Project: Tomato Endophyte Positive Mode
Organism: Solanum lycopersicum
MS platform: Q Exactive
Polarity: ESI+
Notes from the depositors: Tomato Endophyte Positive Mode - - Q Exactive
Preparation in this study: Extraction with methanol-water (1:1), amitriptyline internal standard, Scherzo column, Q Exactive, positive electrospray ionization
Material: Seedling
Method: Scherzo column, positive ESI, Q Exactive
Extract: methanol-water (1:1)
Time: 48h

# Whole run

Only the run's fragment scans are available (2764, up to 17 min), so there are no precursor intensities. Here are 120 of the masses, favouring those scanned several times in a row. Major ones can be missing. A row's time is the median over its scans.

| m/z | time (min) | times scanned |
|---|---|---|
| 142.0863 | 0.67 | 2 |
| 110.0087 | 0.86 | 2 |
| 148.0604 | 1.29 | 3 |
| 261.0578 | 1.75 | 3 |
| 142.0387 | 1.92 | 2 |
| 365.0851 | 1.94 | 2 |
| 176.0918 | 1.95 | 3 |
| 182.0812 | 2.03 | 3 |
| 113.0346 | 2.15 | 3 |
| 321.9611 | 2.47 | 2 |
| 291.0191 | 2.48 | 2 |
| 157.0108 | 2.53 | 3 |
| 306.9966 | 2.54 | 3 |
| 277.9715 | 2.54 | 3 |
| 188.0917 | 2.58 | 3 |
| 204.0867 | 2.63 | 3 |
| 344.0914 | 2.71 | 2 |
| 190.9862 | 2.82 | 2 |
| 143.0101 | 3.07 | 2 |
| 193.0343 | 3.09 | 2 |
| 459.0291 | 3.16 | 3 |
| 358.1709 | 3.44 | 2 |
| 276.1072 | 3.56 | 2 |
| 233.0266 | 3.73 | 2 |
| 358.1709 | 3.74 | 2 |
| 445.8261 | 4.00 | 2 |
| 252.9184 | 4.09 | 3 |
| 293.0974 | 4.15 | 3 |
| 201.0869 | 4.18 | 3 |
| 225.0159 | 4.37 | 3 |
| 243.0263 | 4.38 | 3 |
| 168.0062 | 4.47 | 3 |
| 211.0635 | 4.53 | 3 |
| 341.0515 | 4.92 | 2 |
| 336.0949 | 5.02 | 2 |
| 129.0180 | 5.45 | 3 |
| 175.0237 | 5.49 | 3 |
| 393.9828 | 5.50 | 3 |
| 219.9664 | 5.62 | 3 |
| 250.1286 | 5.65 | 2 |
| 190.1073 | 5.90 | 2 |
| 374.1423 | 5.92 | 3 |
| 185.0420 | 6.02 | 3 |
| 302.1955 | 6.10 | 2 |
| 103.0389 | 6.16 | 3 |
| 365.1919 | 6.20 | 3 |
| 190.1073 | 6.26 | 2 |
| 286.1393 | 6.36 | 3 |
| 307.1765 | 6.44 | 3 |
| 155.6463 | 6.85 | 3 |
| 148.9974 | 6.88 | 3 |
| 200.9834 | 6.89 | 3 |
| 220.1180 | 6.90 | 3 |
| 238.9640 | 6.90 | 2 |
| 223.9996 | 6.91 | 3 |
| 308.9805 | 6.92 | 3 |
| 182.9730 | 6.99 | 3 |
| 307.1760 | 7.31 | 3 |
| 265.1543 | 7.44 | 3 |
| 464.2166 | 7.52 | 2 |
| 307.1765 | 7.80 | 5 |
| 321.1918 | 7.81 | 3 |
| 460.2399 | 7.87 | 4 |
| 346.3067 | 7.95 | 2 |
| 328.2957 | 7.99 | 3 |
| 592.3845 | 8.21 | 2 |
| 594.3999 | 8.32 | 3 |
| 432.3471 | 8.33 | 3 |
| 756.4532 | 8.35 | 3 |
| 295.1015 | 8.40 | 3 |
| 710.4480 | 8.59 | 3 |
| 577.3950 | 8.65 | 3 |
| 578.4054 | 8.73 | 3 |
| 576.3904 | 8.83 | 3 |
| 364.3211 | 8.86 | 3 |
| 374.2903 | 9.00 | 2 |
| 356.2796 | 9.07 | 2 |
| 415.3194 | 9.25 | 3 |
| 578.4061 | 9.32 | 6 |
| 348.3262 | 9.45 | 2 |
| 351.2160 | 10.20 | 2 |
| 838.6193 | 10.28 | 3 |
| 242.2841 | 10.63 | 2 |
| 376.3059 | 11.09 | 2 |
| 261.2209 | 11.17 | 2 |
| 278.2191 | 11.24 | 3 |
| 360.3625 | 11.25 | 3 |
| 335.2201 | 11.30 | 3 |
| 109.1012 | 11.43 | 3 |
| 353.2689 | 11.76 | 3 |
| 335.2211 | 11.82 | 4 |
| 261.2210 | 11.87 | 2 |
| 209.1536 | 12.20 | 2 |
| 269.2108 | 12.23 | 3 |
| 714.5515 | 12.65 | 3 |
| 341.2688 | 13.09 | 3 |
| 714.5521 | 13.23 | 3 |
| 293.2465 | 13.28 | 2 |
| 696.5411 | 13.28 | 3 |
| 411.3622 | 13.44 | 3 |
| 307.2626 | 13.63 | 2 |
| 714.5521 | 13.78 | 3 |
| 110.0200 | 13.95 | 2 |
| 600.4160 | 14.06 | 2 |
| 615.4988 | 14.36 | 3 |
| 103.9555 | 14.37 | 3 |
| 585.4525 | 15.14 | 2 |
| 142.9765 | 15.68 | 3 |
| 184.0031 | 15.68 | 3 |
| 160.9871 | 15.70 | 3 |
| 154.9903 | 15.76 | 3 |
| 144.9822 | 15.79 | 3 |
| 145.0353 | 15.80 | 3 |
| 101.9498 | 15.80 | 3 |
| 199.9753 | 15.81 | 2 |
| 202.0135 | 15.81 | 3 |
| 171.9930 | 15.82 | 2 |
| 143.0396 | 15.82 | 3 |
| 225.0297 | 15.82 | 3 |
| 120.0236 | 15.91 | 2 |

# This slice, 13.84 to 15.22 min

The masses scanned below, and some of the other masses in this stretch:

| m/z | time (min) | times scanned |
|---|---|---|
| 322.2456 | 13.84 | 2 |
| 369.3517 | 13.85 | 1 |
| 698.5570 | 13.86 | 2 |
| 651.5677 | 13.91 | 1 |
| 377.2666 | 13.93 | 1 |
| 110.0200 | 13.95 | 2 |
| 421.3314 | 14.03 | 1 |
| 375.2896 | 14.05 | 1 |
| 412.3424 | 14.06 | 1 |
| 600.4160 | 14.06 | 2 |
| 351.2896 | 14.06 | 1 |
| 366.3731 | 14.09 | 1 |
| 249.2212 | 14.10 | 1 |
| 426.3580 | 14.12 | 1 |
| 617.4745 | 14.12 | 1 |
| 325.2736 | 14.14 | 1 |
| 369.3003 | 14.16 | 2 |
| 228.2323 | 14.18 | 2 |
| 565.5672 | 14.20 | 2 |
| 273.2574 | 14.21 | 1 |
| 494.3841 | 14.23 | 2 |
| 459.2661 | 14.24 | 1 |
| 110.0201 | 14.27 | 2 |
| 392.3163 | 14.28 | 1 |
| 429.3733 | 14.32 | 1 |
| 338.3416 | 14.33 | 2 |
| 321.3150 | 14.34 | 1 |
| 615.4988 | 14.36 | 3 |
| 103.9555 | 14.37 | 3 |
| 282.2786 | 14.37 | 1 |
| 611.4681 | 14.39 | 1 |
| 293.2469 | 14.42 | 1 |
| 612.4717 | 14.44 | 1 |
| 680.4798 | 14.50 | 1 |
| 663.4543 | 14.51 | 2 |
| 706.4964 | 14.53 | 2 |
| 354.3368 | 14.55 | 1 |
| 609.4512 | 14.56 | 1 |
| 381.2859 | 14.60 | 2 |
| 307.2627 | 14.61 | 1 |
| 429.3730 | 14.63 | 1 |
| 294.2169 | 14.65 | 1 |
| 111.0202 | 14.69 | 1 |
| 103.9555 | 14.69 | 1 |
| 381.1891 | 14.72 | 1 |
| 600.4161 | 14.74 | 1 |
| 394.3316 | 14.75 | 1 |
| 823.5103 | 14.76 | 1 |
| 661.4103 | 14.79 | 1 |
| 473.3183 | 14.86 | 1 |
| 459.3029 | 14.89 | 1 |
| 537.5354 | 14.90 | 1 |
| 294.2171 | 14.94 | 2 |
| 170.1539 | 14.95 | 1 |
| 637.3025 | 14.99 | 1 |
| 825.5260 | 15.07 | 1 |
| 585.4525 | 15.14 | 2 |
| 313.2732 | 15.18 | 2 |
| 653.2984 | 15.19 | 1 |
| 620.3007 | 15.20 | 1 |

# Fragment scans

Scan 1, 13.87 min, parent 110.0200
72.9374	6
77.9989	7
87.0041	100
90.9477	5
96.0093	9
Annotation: Reads as inorganic or metal-containing ion.

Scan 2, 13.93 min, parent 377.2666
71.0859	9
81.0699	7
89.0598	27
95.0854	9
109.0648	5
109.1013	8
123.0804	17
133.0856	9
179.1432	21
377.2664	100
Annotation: Best ion formula, uncertain: C21H38NaO4+.
Annotated peaks: 377.2664 = C21H38NaO4+ precursor; 179.1432 = C12H19O+; 123.0804 = C8H11O+; 109.1013 = C8H13+; 109.0648 = C7H9O+; 95.0854 = C7H11+; 81.0699 = C6H9+; 71.0859 = C5H11+

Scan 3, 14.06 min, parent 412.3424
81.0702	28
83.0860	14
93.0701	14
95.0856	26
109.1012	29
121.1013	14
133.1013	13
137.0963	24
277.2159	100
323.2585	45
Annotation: Formula candidates: C24H46NO4+ 0.90. The first would be C24H45NO4 as [M+H]+. Under C24H46NO4+: assigned ions: 323.2585 C20H35O3+, 137.0963 C9H13O+, 133.1013 C10H13+, 121.1013 C9H13+, 109.1012 C8H13+, 95.0856 C7H11+, 93.0701 C7H9+, 83.0860 C6H11+, 81.0702 C6H9+.

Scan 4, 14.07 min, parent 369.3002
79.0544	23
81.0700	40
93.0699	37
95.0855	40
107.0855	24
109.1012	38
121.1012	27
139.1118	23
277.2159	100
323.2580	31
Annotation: Best ion formula, uncertain: C22H41O4+. This scan alone may not settle the call.
Annotated peaks: 323.2580 = C20H35O3+ (C2H6O lost); 139.1118 = C9H15O+; 121.1012 = C9H13+; 109.1012 = C8H13+; 107.0855 = C8H11+; 95.0855 = C7H11+; 93.0699 = C7H9+; 81.0700 = C6H9+; 79.0544 = C6H7+
Candidates for C22H40O4 [M+H]+, with the chance of each: diethyl (Z)-octadec-9-enedioate, CCOC(=O)CCCCCCCC=CCCCCCCCC(=O)OCC, p=16%; something else, p=84%

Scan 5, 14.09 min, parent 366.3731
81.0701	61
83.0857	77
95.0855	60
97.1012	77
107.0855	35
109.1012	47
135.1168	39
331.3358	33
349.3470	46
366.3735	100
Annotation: Ion C24H48NO+, likely [M+H]+ of C24H47NO; structure open. Class: Fatty Acyls.
Annotated peaks: 366.3735 = C24H48NO+ precursor; 349.3470 = C24H45O+ (NH3 lost); 331.3358 = C24H43+ (H2O + NH3 lost); 135.1168 = C10H15+; 109.1012 = C8H13+; 107.0855 = C8H11+; 97.1012 = C7H13+; 95.0855 = C7H11+; 83.0857 = C6H11+; 81.0701 = C6H9+

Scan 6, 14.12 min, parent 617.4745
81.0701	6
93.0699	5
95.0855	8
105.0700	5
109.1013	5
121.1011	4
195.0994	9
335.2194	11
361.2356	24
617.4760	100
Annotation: Ion C36H66NaO6+, likely [M+Na]+ of C36H66O6; structure open. This scan alone may not settle the call.
Annotated peaks: 617.4760 = C36H66NaO6+ precursor; 361.2356 = C20H34NaO4+; 335.2194 = C18H32NaO4+; 195.0994 = C9H16NaO3+; 121.1011 = C9H13+; 109.1013 = C8H13+; 105.0700 = C8H9+; 95.0855 = C7H11+; 93.0699 = C7H9+; 81.0701 = C6H9+

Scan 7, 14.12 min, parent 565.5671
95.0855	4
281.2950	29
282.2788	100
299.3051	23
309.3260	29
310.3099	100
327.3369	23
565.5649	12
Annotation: [M+H]+ of C36H72N2O2; probably N-[2-(hexadecanoylamino)ethyl]octadecanamide, CCCCCCCCCCCCCCCCCC(=O)NCCNC(=O)CCCCCCCCCCCCCCC or a near isomer. Class: Fatty Acyls.
Annotated peaks: 565.5649 = C36H73N2O2+ precursor; 327.3369 = C20H43N2O+; 310.3099 = C20H40NO+; 309.3260 = C20H41N2+; 299.3051 = C18H39N2O+; 282.2788 = C18H36NO+; 281.2950 = C18H37N2+; 95.0855 = C7H11+

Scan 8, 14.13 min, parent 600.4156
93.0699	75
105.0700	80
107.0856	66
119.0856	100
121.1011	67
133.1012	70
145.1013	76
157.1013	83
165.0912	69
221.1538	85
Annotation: Best ion formula, uncertain: C40H55O4+. What was isolated is the M+1 isotope of that ion.

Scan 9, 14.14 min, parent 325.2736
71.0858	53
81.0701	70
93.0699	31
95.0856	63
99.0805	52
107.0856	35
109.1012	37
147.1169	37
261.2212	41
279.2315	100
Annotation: Ion C20H37O3+, likely [M+H]+ of C20H36O3; structure open. Class: Fatty Acyls.
Annotated peaks: 279.2315 = C18H31O2+ (C2H6O lost); 261.2212 = C18H29O+; 147.1169 = C11H15+; 109.1012 = C8H13+; 107.0856 = C8H11+; 99.0805 = C6H11O+; 95.0856 = C7H11+; 93.0699 = C7H9+; 81.0701 = C6H9+; 71.0858 = C5H11+

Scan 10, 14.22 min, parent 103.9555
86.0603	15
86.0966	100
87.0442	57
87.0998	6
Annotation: No annotation.

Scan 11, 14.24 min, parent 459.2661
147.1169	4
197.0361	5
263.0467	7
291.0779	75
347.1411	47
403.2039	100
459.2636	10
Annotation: Best ion formula, uncertain: C27H40O4P+.
Annotated peaks: 459.2636 = C27H40O4P+ precursor; 403.2039 = C23H32O4P+ (C4H8 lost); 347.1411 = C19H24O4P+; 291.0779 = C15H16O4P+; 263.0467 = C13H12O4P+; 197.0361 = C9H10O3P+; 147.1169 = C11H15+

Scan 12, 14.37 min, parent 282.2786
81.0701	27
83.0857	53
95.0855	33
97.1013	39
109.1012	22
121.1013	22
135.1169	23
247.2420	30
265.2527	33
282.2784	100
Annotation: A weak lead: FA 18:1 amide, C18H35NO, [M+H]+.
Annotated peaks: 282.2784 = C18H36NO+ precursor; 265.2527 = C18H33O+ (NH3 lost); 247.2420 = C18H31+ (H2O + NH3 lost); 135.1169 = C10H15+; 121.1013 = C9H13+; 109.1012 = C8H13+; 97.1013 = C7H13+; 95.0855 = C7H11+; 83.0857 = C6H11+; 81.0701 = C6H9+

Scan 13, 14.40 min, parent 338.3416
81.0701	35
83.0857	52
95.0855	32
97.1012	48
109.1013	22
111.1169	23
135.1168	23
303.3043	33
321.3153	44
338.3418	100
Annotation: Ion C22H44NO+, likely [M+H]+ of C22H43NO; structure open. Class: Fatty Acyls.
Annotated peaks: 338.3418 = C22H44NO+ precursor; 321.3153 = C22H41O+ (NH3 lost); 303.3043 = C22H39+ (H2O + NH3 lost); 135.1168 = C10H15+; 111.1169 = C8H15+; 109.1013 = C8H13+; 97.1012 = C7H13+; 95.0855 = C7H11+; 83.0857 = C6H11+; 81.0701 = C6H9+

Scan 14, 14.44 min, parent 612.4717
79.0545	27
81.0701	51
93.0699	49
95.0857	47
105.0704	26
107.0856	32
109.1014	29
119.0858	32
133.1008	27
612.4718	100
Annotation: Best ion formula, uncertain: C39H63O5+. What was isolated is the M+1 isotope of that ion.

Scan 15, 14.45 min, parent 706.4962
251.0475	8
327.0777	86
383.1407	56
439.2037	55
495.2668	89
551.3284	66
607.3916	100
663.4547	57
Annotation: Formula candidates: C44H69NO4P+ 0.12.

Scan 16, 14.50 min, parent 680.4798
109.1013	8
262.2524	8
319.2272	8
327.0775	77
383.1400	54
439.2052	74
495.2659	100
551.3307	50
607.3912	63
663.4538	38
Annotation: Likely Tris(2,4-di-tert-butylphenyl)phosphate, CC(C)(C)c1ccc(OP(=O)(Oc2ccc(C(C)(C)C)cc2C(C)(C)C)Oc2ccc(C(C)(C)C)cc2C(C)(C)C)c(C(C)(C)C)c1 (C42H63O4P, [M+NH4]+). Class: Organic phosphoric acids and derivatives.
Annotated peaks: 663.4538 = C42H64O4P+ (NH3 lost); 607.3912 = C38H56O4P+ (C4H11N lost); 551.3307 = C34H48O4P+; 495.2659 = C30H40O4P+; 439.2052 = C26H32O4P+; 383.1400 = C22H24O4P+; 327.0775 = C18H16O4P+; 262.2524 = C18H32N+; 109.1013 = C8H13+
Candidates for C42H63O4P [M+NH4]+, with the chance of each: Tris(2,4-di-tert-butylphenyl)phosphate, CC(C)(C)c1ccc(OP(=O)(Oc2ccc(C(C)(C)C)cc2C(C)(C)C)Oc2ccc(C(C)(C)C)cc2C(C)(C)C)c(C(C)(C)C)c1, p=82%; something else, p=18%

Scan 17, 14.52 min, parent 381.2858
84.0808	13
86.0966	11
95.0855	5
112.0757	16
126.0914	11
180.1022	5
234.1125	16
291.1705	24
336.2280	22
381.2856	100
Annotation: Best ion formula, uncertain: C20H37N4O3+. This scan alone may not settle the call.
Annotated peaks: 381.2856 = C20H37N4O3+ precursor; 336.2280 = C18H30N3O3+ (C2H7N lost); 180.1022 = C10H14NO2+; 126.0914 = C7H12NO+; 112.0757 = C6H10NO+; 95.0855 = C7H11+; 86.0966 = C5H12N+; 84.0808 = C5H10N+

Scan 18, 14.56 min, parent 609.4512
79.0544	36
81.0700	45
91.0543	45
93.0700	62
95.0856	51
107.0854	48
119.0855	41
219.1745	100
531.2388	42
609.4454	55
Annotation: Best ion formula, uncertain: C39H61O5+.
Annotated peaks: 609.4454 = C39H61O5+ precursor; 219.1745 = C15H23O+; 119.0855 = C9H11+; 107.0854 = C8H11+; 95.0856 = C7H11+; 93.0700 = C7H9+; 91.0543 = C7H7+; 81.0700 = C6H9+; 79.0544 = C6H7+

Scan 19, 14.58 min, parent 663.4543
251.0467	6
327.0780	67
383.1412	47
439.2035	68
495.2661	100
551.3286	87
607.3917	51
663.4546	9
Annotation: Appears at about the same time as scan 16, and together they fit one molecule, C42H63O4P, as [M+NH4]+ there and [M+H]+ here. Going by this scan only: Formula candidates: C42H64O4P+ 0.48. Neutral losses: C4H8 to 607.3917.

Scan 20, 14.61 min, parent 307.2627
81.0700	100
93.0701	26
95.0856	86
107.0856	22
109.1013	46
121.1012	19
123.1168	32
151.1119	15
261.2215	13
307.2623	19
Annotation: Ion C20H35O2+, likely [M+H]+ of C20H34O2; structure open. Class: Fatty Acyls.
Annotated peaks: 307.2623 = C20H35O2+ precursor; 261.2215 = C18H29O+ (C2H6O lost); 151.1119 = C10H15O+; 123.1168 = C9H15+; 121.1012 = C9H13+; 109.1013 = C8H13+; 107.0856 = C8H11+; 95.0856 = C7H11+; 93.0701 = C7H9+; 81.0700 = C6H9+

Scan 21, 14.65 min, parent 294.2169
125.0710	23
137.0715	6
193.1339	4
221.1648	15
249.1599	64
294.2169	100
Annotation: Formula candidates: C16H28N3O2+ 0.66. Under C16H28N3O2+: fragments: 249.1599 C14H21N2O2+, 221.1648 C13H21N2O+, 193.1339 C11H17N2O+, 137.0715 C7H9N2O+, 125.0710 C6H9N2O+. Neutral losses: C2H7N to 249.1599.

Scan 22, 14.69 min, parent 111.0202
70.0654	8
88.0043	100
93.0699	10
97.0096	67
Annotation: Not annotated.

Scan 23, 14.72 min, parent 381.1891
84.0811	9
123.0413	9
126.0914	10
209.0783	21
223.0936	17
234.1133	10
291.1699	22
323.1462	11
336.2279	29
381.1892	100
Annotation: Fragments with one fitting formula: 126.0914 C7H12NO+, 84.0811 C5H10N+.

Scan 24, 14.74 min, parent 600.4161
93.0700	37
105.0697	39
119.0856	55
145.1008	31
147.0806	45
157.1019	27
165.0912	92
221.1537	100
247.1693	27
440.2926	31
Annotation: Fragments with one fitting formula: 157.1019 C12H13+, 145.1008 C11H13+, 119.0856 C9H11+, 105.0697 C8H9+, 93.0700 C7H9+.

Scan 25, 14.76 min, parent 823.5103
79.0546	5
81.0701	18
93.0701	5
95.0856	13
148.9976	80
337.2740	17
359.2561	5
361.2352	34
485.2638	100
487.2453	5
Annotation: Fragments with one fitting formula: 95.0856 C7H11+, 81.0701 C6H9+, 79.0546 C6H7+.

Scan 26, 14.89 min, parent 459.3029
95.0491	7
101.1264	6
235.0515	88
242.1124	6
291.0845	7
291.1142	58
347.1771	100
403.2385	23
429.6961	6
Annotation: Ion C28H44O3P+, likely [M+H]+ of C28H43O3P; structure open. Class: Benzene and substituted derivatives.
Annotated peaks: 403.2385 = C24H36O3P+ (C4H8 lost); 347.1771 = C20H28O3P+; 291.1142 = C16H20O3P+; 235.0515 = C12H12O3P+
Candidates for C28H43O3P [M+H]+, with the chance of each: bis(2,4-ditert-butylphenyl) hydrogen phosphite, CC(C)(C)c1ccc(OP(O)Oc2ccc(C(C)(C)C)cc2C(C)(C)C)c(C(C)(C)C)c1, p=49%; bis(3,5-ditert-butylphenyl) hydrogen phosphite, CC(C)(C)c1cc(OP(O)Oc2cc(C(C)(C)C)cc(C(C)(C)C)c2)cc(C(C)(C)C)c1, p=3%; bis(3,4-ditert-butylphenyl) hydrogen phosphite, CC(C)(C)c1ccc(OP(O)Oc2ccc(C(C)(C)C)c(C(C)(C)C)c2)cc1C(C)(C)C, p=3%; something else, p=45%

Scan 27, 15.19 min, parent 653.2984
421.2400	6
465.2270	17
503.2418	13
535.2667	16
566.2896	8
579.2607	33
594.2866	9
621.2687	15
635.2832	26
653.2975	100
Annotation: Ion C37H41N4O7+, likely [M+H]+ of C37H40N4O7; structure open. Class: Tetrapyrroles and derivatives.
Annotated peaks: 653.2975 = C37H41N4O7+ precursor; 621.2687 = C36H37N4O6+ (CH4O lost); 579.2607 = C34H35N4O5+ (C3H6O2 lost); 566.2896 = C36H40NO5+ (CHN3O2 lost); 503.2418 = C31H35O6+; 421.2400 = C28H29N4+
Candidates for C37H40N4O7 [M+H]+, with the chance of each: C=Cc1c(C)c2cc3nc(c4c5nc(cc6[nH]c(cc1[nH]2)c(C)c6CC)C(C)=C5C(=O)OC4(OC)C(=O)OC)C(CCC(=O)OC)C3C, p=17%; C=Cc1c2[nH]c(c1C)C=C1N=C(C(=C(O)C(=O)OC)C3=NC(=CC4=NC(=C2)C(C)=C4CC)C(C)=C3C(=O)OC)C(CCC(=O)OC)C1C, p=17%; CCC1=C(C=O)c2cc3[nH]c(cc4nc(c5c6[nH]c(cc1n2)c(C)c6C(=O)C5(OC)C(=O)OC)C(CCC(=O)OC)C4C)c(C)c3CC (in silico), p=3%; something else, p=63%

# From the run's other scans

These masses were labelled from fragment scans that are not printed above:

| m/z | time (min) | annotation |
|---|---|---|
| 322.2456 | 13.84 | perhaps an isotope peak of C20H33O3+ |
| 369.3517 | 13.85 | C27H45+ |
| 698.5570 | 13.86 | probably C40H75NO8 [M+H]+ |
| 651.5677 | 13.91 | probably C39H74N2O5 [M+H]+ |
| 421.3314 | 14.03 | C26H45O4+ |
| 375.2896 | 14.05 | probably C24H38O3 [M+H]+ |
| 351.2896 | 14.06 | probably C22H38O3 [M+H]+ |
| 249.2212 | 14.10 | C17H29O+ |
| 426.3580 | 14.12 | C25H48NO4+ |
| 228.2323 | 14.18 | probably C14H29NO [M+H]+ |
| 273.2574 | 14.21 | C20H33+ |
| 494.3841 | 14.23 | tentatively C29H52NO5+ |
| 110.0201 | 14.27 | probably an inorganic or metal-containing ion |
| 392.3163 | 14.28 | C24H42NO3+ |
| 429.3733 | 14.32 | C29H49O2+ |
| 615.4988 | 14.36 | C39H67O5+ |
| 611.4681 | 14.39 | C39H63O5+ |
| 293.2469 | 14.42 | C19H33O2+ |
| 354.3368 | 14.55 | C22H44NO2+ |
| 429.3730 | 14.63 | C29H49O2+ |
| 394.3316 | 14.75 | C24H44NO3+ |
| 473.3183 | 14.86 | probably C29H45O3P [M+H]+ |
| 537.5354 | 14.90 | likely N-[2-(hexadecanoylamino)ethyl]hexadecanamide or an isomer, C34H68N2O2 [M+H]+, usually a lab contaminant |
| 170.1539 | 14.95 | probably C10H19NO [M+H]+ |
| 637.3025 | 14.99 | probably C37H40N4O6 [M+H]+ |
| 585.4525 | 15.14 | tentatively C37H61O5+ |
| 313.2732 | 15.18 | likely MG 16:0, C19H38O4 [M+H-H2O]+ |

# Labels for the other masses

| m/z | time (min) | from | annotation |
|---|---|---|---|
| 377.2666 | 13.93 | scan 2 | tentatively C21H38NaO4+ |
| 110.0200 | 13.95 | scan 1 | probably an inorganic or metal-containing ion |
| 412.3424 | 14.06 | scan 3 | unknown |
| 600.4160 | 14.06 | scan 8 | perhaps an isotope peak of C40H55O4+ |
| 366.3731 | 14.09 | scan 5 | probably C24H47NO [M+H]+ |
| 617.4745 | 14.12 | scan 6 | probably C36H66O6 [M+Na]+ |
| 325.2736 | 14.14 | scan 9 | probably C20H36O3 [M+H]+ |
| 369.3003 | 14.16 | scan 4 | tentatively C22H41O4+ |
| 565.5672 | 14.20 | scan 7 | likely N-[2-(hexadecanoylamino)ethyl]octadecanamide or an isomer, C36H72N2O2 [M+H]+, usually a lab contaminant |
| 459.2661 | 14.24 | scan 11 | tentatively C27H40O4P+ |
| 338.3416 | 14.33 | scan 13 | probably C22H43NO [M+H]+ |
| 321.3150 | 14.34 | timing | probably [M+H-NH3]+ of the molecule that gives 338.3416 (C22H43NO) |
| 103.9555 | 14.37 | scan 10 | unknown |
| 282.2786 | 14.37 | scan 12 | tentatively FA 18:1 amide, C18H35NO [M+H]+, usually a lab contaminant |
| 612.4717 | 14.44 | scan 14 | perhaps an isotope peak of C39H63O5+ |
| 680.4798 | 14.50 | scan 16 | likely Tris(2,4-di-tert-butylphenyl)phosphate, C42H63O4P [M+NH4]+, usually a lab contaminant |
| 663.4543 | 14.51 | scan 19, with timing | probably [M+H]+ of the molecule that gives 680.4798 (likely Tris(2,4-di-tert-butylphenyl)phosphate), usually a lab contaminant |
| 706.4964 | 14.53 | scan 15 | unknown |
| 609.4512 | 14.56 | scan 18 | tentatively C39H61O5+ |
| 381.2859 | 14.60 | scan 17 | tentatively C20H37N4O3+ |
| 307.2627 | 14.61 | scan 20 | probably C20H34O2 [M+H]+ |
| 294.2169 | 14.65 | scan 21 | unknown |
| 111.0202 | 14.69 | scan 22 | unknown |
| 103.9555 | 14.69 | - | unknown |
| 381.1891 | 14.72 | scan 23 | unknown |
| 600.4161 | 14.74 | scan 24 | unknown |
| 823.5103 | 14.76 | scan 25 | unknown |
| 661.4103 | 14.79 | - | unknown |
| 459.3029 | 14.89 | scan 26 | probably C28H43O3P [M+H]+ |
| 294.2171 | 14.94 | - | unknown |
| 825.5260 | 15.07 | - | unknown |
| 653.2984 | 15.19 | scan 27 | probably C37H40N4O7 [M+H]+ |
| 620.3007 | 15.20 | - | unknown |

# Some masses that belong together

- At 14.33 min, 2 masses probably come from one molecule, C22H43NO: 338.3416 [M+H]+ and 321.3150 [M+H-NH3]+.
- At 14.50 min, 2 masses probably come from one molecule, likely Tris(2,4-di-tert-butylphenyl)phosphate (C42H63O4P), usually a lab contaminant: 680.4798 [M+NH4]+ and 663.4543 [M+H]+.